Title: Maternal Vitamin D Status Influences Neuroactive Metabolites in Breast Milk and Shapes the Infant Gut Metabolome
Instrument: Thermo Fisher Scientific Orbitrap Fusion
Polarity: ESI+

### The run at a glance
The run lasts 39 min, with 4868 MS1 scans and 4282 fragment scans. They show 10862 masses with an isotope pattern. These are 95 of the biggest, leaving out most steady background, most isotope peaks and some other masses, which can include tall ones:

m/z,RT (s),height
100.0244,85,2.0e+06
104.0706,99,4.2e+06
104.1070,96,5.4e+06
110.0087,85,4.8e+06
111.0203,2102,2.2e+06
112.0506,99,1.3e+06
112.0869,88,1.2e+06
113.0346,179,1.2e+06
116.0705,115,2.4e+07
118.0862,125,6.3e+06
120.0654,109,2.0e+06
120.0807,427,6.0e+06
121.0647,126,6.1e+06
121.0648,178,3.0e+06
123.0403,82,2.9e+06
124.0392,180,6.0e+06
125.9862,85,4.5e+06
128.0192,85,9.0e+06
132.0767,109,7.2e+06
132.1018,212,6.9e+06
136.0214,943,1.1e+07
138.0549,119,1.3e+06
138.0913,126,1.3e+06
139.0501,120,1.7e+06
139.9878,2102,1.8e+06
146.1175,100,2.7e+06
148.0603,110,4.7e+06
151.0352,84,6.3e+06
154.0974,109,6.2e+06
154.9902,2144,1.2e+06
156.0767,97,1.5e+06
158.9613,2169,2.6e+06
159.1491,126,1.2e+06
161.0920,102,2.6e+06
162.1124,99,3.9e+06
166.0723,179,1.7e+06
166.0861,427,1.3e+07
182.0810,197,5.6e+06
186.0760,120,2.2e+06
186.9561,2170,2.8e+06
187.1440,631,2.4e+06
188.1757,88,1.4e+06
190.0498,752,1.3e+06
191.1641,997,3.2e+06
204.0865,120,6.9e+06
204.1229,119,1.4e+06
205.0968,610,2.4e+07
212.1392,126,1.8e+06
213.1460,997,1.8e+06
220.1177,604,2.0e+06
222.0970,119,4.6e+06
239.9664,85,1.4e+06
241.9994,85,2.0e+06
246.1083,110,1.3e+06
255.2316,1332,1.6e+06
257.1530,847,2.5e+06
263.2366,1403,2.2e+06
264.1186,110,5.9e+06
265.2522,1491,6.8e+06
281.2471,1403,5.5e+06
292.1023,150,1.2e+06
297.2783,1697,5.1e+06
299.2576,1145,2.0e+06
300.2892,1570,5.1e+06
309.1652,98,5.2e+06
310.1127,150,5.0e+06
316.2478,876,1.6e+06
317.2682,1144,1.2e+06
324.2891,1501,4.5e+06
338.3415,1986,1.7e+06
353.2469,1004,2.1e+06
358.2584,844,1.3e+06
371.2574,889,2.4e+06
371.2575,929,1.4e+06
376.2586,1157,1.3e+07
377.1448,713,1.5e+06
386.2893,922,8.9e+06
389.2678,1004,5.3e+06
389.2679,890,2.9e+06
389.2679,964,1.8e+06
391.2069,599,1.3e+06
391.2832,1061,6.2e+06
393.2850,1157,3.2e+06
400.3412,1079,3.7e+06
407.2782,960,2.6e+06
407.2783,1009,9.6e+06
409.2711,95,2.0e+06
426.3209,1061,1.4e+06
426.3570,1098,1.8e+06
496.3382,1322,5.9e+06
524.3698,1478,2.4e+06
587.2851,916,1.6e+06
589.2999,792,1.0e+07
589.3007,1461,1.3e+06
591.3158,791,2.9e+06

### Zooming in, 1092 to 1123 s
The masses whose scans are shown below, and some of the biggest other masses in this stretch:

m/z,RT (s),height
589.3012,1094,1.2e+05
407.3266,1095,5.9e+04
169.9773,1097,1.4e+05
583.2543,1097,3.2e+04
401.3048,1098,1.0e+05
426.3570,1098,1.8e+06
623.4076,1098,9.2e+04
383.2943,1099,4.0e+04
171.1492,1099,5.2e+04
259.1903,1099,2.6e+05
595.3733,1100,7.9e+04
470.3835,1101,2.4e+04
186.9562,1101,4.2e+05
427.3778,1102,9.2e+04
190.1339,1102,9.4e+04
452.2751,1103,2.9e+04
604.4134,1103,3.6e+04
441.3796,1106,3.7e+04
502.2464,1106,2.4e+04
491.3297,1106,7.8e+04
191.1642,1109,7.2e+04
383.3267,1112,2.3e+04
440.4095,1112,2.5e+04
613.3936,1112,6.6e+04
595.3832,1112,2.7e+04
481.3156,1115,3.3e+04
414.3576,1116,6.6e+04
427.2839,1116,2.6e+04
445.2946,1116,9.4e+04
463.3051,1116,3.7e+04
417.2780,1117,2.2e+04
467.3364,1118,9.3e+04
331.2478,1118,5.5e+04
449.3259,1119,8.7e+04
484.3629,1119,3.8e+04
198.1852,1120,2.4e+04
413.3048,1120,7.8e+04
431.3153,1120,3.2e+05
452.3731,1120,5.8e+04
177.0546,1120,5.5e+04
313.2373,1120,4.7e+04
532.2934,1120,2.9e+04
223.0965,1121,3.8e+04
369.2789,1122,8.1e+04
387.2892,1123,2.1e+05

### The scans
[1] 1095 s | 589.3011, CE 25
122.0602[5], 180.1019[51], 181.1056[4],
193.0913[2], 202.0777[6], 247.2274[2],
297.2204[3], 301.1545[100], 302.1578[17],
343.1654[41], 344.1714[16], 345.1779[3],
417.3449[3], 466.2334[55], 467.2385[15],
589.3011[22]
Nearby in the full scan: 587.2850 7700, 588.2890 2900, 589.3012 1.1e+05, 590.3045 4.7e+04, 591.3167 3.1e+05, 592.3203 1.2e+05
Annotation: Likely formula C33H40N4O6 ([M+H]+, ion C33H41N4O6+). (p = 0.94).
Possible structures for C33H40N4O6 [M+H]+ (probability):
0.40 C=CC1=C(C)C(Cc2[nH]c(Cc3[nH]c(CC4NC(=O)C(C)=C4C=C)c(C)c3CCC(=O)O)c(CCC(=O)O)c2C)NC1=O
0.03 C=CC1=C(C)C(Cc2[nH]c(Cc3[nH]c(CC4NC(=O)C(C=C)=C4C)c(C)c3CCC(=O)O)c(CCC(=O)O)c2C)NC1=O (in silico)
0.57 not listed
Fragment ions:
589.3011 precursor
466.2334 C26H32N3O5+
343.1654 C19H23N2O4+
301.1545 C17H21N2O3+
180.1019 C10H14NO2+
122.0602 C7H8NO+

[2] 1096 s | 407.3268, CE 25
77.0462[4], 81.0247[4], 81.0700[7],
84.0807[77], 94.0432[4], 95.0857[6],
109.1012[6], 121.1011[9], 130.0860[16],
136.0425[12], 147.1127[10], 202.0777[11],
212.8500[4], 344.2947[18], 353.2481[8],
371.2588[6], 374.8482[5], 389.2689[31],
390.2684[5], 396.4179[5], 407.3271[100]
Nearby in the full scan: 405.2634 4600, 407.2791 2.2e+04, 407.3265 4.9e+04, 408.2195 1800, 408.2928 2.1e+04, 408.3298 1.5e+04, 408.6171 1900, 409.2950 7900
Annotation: Likely formula C24H42N2O3 ([M+H]+, ion C24H43N2O3+). (p = 0.86).
Fragment ions:
407.3271 precursor
344.2947 C23H38NO+ loss of CH5NO2
147.1127 C6H15N2O2+
130.0860 C6H12NO2+
121.1011 C9H13+
109.1012 C8H13+
95.0857 C7H11+
84.0807 C5H10N+
81.0700 C6H9+

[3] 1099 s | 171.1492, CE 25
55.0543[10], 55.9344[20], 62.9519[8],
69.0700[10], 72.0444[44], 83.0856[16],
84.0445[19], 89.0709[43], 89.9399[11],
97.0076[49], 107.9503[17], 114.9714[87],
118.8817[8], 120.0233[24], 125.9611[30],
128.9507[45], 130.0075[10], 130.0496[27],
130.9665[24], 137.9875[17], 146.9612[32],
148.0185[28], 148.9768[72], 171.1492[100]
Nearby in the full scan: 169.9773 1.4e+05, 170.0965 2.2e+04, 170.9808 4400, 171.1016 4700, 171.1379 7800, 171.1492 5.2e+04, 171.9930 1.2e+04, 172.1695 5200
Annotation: Ion formula probably C9H19N2O+. Some main peaks are unassigned, so the spectrum may be mixed.

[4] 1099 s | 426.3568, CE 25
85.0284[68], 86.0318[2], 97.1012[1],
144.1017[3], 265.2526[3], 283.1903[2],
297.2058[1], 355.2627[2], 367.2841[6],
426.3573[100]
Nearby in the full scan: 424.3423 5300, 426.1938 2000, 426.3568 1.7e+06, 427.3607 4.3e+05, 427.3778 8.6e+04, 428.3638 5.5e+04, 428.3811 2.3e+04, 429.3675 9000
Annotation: Lipid CAR 18:1 (C25H47NO4, [M+H]+), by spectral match. Double-bond position and branching are not determined.
Fragment ions:
426.3573 precursor
367.2841 C22H39O4+ loss of C3H9N
283.1903 C16H27O4+
265.2526 C18H33O+
144.1017 C7H14NO2+
85.0284 C4H5O2+

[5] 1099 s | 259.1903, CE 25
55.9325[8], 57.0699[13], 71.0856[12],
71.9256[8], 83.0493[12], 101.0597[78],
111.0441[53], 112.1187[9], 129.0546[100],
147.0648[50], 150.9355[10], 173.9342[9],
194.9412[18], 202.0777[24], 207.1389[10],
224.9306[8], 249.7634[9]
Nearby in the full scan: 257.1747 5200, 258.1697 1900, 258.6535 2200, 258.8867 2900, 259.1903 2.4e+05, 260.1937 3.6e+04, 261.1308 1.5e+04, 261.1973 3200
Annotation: Likely Mono(2-ethylhexyl) adipate, CCCCC(CC)COC(=O)CCCCC(=O)O or a close isomer (C14H26O4, [M+H]+). (p = 0.80).
Possible structures for C14H26O4 [M+H]+ (probability):
0.20 Mono(2-ethylhexyl) adipate, CCCCC(CC)COC(=O)CCCCC(=O)O
0.04 Diisobutyl adipate, CC(C)COC(=O)CCCCC(=O)OCC(C)C
0.76 not listed
Fragment ions:
147.0648 C6H11O4+
129.0546 C6H9O3+
111.0441 C6H7O2+
101.0597 C5H9O2+
83.0493 C5H7O+
71.0856 C5H11+
57.0699 C4H9+

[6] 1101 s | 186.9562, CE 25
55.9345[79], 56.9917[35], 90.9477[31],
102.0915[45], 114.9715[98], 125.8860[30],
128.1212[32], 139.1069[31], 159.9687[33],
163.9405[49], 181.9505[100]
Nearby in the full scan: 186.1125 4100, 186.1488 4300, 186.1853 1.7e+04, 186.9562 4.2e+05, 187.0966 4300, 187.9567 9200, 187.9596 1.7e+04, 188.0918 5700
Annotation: Likely inorganic or metal-containing ion. (p = 0.65)

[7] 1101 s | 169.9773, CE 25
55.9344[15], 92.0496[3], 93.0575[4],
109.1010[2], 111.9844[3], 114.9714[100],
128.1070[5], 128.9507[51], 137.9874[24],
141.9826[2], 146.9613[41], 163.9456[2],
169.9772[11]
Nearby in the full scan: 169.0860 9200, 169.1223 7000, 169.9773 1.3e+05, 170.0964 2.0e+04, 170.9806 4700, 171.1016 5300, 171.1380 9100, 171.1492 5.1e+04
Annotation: Likely inorganic or metal-containing ion. (p = 0.80)

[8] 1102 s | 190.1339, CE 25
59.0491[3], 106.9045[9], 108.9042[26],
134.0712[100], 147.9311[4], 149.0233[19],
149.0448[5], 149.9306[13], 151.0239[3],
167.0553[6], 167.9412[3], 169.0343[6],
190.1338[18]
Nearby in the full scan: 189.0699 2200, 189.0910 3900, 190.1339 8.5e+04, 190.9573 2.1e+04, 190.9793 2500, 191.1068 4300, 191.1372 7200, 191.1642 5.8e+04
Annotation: Precursor loses C4H8 to 134.0712. Fragments with one fitting formula: 134.0712 C7H8N3+.

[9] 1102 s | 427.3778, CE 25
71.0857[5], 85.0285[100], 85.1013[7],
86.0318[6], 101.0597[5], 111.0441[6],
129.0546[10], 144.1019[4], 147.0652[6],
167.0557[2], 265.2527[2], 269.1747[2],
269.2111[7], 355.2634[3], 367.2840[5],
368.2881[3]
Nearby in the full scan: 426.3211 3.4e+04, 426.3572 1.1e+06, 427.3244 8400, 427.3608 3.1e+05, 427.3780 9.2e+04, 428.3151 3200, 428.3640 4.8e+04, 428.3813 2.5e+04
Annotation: Likely formula C26H50O4 ([M+H]+, ion C26H51O4+). This scan alone may not settle the call. (p = 0.92) The spectrum may be mixed.
Possible structures for C26H50O4 [M+H]+ (probability):
0.23 bis(8-methylnonyl) hexanedioate, CC(C)CCCCCCCOC(=O)CCCCC(=O)OCCCCCCCC(C)C
0.05 didecyl hexanedioate, CCCCCCCCCCOC(=O)CCCCC(=O)OCCCCCCCCCC
0.04 CC(C)CCCC(C)CCOC(=O)CCCCC(=O)OCCC(C)CCCC(C)C (in silico)
0.04 bis(5-methyl-2-propan-2-ylhexyl) hexanedioate, CC(C)CCC(COC(=O)CCCCC(=O)OCC(CCC(C)C)C(C)C)C(C)C
0.03 bis(2-ethyloctyl) hexanedioate, CCCCCCC(CC)COC(=O)CCCCC(=O)OCC(CC)CCCCCC
0.61 not listed
Fragment ions:
269.2111 C16H29O3+
147.0652 C6H11O4+
129.0546 C6H9O3+
111.0441 C6H7O2+
101.0597 C5H9O2+
85.1013 C6H13+
85.0285 C4H5O2+
71.0857 C5H11+

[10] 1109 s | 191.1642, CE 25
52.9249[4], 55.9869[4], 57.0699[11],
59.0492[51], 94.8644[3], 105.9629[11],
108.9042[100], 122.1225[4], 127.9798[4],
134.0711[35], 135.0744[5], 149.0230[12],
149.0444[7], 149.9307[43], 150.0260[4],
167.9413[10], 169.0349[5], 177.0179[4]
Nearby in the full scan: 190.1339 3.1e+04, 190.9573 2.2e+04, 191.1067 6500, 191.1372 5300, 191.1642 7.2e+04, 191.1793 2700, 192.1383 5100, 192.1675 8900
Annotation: Ion formula probably C10H23O3+. This spectrum alone may not be enough to confirm it. Some main peaks are unassigned, so the spectrum may be mixed.

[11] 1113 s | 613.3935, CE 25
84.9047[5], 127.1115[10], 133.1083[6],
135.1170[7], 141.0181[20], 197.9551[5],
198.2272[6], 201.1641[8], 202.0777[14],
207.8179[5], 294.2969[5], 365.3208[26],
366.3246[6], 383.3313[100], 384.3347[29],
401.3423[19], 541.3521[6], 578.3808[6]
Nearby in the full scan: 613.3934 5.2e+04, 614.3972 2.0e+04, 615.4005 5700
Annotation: [M+H]+ of C33H56O10; a weak lead is cholestane-3,7,12,25-tetrol-3-glucuronide, CC(CCCC(C)(C)O)C1CCC2C3C(O)CC4CC(OC5OC(C(=O)O)C(O)C(O)C5O)CCC4(C)C3CC(O)C12C or something close to it. (p = 0.51).
Possible structures for C33H56O10 [M+H]+ (probability):
0.13 cholestane-3,7,12,25-tetrol-3-glucuronide, CC(CCCC(C)(C)O)C1CCC2C3C(O)CC4CC(OC5OC(C(=O)O)C(O)C(O)C5O)CCC4(C)C3CC(O)C12C
0.87 not listed
Fragment ions:
541.3521 C33H49O6+
401.3423 C27H45O2+
383.3313 C27H43O+
201.1641 C15H21+
141.0181 C6H5O4+
135.1170 C10H15+
127.1115 C8H15O+

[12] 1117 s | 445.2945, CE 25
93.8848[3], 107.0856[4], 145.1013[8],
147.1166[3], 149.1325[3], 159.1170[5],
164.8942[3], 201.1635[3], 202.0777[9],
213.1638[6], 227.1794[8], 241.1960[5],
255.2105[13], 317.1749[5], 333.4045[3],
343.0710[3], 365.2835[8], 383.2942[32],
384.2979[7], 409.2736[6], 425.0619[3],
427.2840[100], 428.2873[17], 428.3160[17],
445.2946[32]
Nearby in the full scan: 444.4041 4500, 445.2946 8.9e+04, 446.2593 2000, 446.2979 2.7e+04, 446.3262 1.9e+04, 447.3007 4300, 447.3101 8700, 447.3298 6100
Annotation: Ion formula probably C27H41O5+. (p = 0.64).
Fragment ions:
445.2946 precursor
427.2840 C27H39O4+ loss of H2O
409.2736 C27H37O3+ loss of 2 H2O
383.2942 C26H39O2+ loss of CH2O3
365.2835 C26H37O+ loss of CH4O4
317.1749 C19H25O4+
255.2105 C19H27+
241.1960 C18H25+
227.1794 C17H23+
213.1638 C16H21+
159.1170 C12H15+
145.1013 C11H13+

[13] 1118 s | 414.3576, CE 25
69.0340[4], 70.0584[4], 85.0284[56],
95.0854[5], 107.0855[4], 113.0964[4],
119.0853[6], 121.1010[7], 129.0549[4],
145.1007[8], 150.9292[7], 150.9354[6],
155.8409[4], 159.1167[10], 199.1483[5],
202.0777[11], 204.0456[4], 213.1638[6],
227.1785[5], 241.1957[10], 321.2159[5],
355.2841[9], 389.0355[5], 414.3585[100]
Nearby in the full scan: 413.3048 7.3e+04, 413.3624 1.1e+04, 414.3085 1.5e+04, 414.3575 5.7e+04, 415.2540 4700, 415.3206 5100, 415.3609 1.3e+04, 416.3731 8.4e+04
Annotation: Ion formula probably C24H48NO4+. (p = 0.76).
Fragment ions:
414.3585 precursor
355.2841 C21H39O4+ loss of C3H9N
227.1785 C17H23+
213.1638 C16H21+
199.1483 C15H19+
159.1167 C12H15+
145.1007 C11H13+
129.0549 C6H9O3+
121.1010 C9H13+
119.0853 C9H11+
113.0964 C7H13O+
107.0855 C8H11+
95.0854 C7H11+
85.0284 C4H5O2+
69.0340 C4H5O+

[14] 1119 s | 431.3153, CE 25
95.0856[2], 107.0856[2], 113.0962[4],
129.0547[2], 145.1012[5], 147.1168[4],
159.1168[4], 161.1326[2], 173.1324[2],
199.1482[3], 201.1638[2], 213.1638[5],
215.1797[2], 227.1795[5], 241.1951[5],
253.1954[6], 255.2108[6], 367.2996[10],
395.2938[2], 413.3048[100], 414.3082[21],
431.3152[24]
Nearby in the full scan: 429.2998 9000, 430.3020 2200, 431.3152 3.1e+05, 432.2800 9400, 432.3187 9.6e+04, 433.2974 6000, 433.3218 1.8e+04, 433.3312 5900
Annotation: Ion formula C27H43O4+; adduct and structure open. (p = 1.00). Likely class: Steroids and steroid derivatives.
Fragment ions:
431.3152 precursor
413.3048 C27H41O3+ loss of H2O
367.2996 C26H39O+ loss of CH2O2 + H2O
255.2108 C19H27+
253.1954 C19H25+
241.1951 C18H25+
227.1795 C17H23+
213.1638 C16H21+
159.1168 C12H15+
145.1012 C11H13+
113.0962 C7H13O+

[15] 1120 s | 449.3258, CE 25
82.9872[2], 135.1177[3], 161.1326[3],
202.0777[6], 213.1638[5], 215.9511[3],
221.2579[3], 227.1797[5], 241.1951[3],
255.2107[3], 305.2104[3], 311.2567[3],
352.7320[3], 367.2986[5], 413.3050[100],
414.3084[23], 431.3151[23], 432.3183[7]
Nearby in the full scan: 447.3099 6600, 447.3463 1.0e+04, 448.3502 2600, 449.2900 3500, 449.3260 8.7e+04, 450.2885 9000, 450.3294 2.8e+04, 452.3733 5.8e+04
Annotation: Ion formula C27H45O5+; adduct and structure open. (p = 0.98).
Fragment ions:
431.3151 C27H43O4+ loss of H2O
413.3050 C27H41O3+ loss of 2 H2O
367.2986 C26H39O+
227.1797 C17H23+
213.1638 C16H21+

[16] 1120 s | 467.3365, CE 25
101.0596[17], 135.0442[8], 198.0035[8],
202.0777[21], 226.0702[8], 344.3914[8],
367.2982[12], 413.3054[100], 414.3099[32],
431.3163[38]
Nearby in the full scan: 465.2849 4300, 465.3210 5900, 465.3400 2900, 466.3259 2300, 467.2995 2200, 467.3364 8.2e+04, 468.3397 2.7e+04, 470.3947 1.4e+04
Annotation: Ion formula C27H47O6+; adduct and structure open. (p = 0.94). Likely class: Steroids and steroid derivatives.
Possible structures (probability):
0.16 COCCOC(=O)CCC(C)C1CCC2C3C(O)CC4CC(O)CCC4(C)C3CC(O)C12C as [M+H]+
0.03 CC(CO)CCCC(C)C1C(O)C(O)C2C1(C)CCC1C3(C)CCC(O)CC3C(O)C(O)C12O as [M+H-H2O]+
0.81 not listed
Fragment ions:
431.3163 C27H43O4+ loss of 2 H2O
413.3054 C27H41O3+ loss of 3 H2O
367.2982 C26H39O+
135.0442 C8H7O2+
101.0596 C5H9O2+

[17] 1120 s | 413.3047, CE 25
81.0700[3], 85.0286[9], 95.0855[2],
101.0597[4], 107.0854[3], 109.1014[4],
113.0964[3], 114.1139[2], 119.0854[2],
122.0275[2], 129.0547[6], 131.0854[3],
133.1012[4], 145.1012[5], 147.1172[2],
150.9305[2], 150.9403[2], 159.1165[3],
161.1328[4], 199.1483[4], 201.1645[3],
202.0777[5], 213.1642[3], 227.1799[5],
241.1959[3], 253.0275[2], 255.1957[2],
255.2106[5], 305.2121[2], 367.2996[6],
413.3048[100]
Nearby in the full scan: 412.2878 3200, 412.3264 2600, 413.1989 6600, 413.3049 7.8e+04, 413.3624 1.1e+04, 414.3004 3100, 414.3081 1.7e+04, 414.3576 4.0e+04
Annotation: Elutes with scan 14, which has this ion among its fragments, so it may be a piece formed before the scan. Without that clue: Ion formula C27H41O3+; adduct and structure open. (p = 0.98).
Fragment ions:
413.3048 precursor
367.2996 C26H39O+ loss of CH2O2
305.2121 C19H29O3+
255.2106 C19H27+
255.1957 C15H27O3+
241.1959 C18H25+
227.1799 C17H23+
213.1642 C16H21+
201.1645 C15H21+
199.1483 C15H19+
161.1328 C12H17+
159.1165 C12H15+
147.1172 C11H15+
145.1012 C11H13+
133.1012 C10H13+
131.0854 C10H11+
129.0547 C6H9O3+
119.0854 C9H11+
113.0964 C7H13O+
109.1014 C8H13+
107.0854 C8H11+
101.0597 C5H9O2+
95.0855 C7H11+
85.0286 C4H5O2+
81.0700 C6H9+

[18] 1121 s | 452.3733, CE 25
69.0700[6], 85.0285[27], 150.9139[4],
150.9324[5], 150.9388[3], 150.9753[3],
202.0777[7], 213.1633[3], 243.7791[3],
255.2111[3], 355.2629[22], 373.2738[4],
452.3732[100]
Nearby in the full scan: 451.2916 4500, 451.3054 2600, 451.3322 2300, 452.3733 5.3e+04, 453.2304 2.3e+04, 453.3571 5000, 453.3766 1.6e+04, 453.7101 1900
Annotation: Fragments with one fitting formula: 85.0285 C4H5O2+, 69.0700 C5H9+. Candidate ion formulas, none certain: C27H50NO4+, score 0.41.

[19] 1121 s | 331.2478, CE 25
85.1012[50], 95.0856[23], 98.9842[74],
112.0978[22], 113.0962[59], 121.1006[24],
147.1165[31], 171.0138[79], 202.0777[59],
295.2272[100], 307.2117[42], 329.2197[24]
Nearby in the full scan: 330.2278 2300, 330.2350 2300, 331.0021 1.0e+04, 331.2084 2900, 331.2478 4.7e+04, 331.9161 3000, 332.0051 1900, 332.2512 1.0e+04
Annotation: Precursor loses 2 H2O to 295.2272. Fragments with one fitting formula: 121.1006 C9H13+, 113.0962 C7H13O+, 95.0856 C7H11+, 85.1012 C6H13+.

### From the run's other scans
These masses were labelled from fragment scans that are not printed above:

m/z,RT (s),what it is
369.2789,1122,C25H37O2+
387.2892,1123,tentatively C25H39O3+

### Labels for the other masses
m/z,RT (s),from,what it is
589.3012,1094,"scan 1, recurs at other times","probably C33H40N4O6 [M+H]+ (perhaps background, or a peak's tail)"
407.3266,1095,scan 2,probably C24H42N2O3 [M+H]+
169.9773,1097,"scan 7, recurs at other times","probably an inorganic or metal-containing ion (perhaps background, or a peak's tail)"
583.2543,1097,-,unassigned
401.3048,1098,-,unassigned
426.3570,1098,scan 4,"putatively CAR 18:1, C25H47NO4 [M+H]+"
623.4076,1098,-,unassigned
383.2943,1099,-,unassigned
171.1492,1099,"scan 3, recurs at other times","tentatively C9H19N2O+ (the spectrum may be mixed) (perhaps background, or a peak's tail)"
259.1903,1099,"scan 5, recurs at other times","likely Mono(2-ethylhexyl) adipate or an isomer, C14H26O4 [M+H]+, usually a lab contaminant (perhaps background, or a peak's tail)"
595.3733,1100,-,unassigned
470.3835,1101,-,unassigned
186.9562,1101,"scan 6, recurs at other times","probably an inorganic or metal-containing ion (perhaps background, or a peak's tail)"
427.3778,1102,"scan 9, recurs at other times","probably C26H50O4 [M+H]+ (the spectrum may be mixed) (perhaps background, or a peak's tail)"
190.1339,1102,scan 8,unassigned
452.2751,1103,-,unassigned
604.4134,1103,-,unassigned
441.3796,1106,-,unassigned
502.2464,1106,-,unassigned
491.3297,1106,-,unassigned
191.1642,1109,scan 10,tentatively C10H23O3+ (the spectrum may be mixed)
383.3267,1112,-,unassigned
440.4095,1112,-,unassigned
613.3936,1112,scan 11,"tentatively cholestane-3,7,12,25-tetrol-3-glucuronide or an isomer, C33H56O10 [M+H]+"
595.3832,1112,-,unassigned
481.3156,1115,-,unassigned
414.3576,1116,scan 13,tentatively C24H48NO4+
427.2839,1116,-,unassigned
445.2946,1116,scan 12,tentatively C27H41O5+
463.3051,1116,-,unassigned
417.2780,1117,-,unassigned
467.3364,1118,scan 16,"C27H47O6+, which with 484.3629, 449.3259, 431.3153 and 413.3048 fits [M+H]+ of C27H46O6"
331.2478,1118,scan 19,unassigned
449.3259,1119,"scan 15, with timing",probably [M+H-H2O]+ of the molecule that gives 467.3364 (C27H46O6)
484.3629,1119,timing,probably [M+NH4]+ of the molecule that gives 467.3364 (C27H46O6)
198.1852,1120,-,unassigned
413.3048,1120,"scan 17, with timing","C27H41O3+, probably an in-source fragment of the molecule that gives 467.3364 (C27H46O6)"
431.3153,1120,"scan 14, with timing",probably [M+H-2H2O]+ of the molecule that gives 467.3364 (C27H46O6)
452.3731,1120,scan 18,unassigned
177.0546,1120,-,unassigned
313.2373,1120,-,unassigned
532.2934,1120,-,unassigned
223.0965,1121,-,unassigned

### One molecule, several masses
- At 1118 s, 5 masses probably come from one molecule, C27H46O6: 467.3364 [M+H]+, 484.3629 [M+NH4]+, 449.3259 [M+H-H2O]+, 431.3153 [M+H-2H2O]+ and 413.3048 fragment.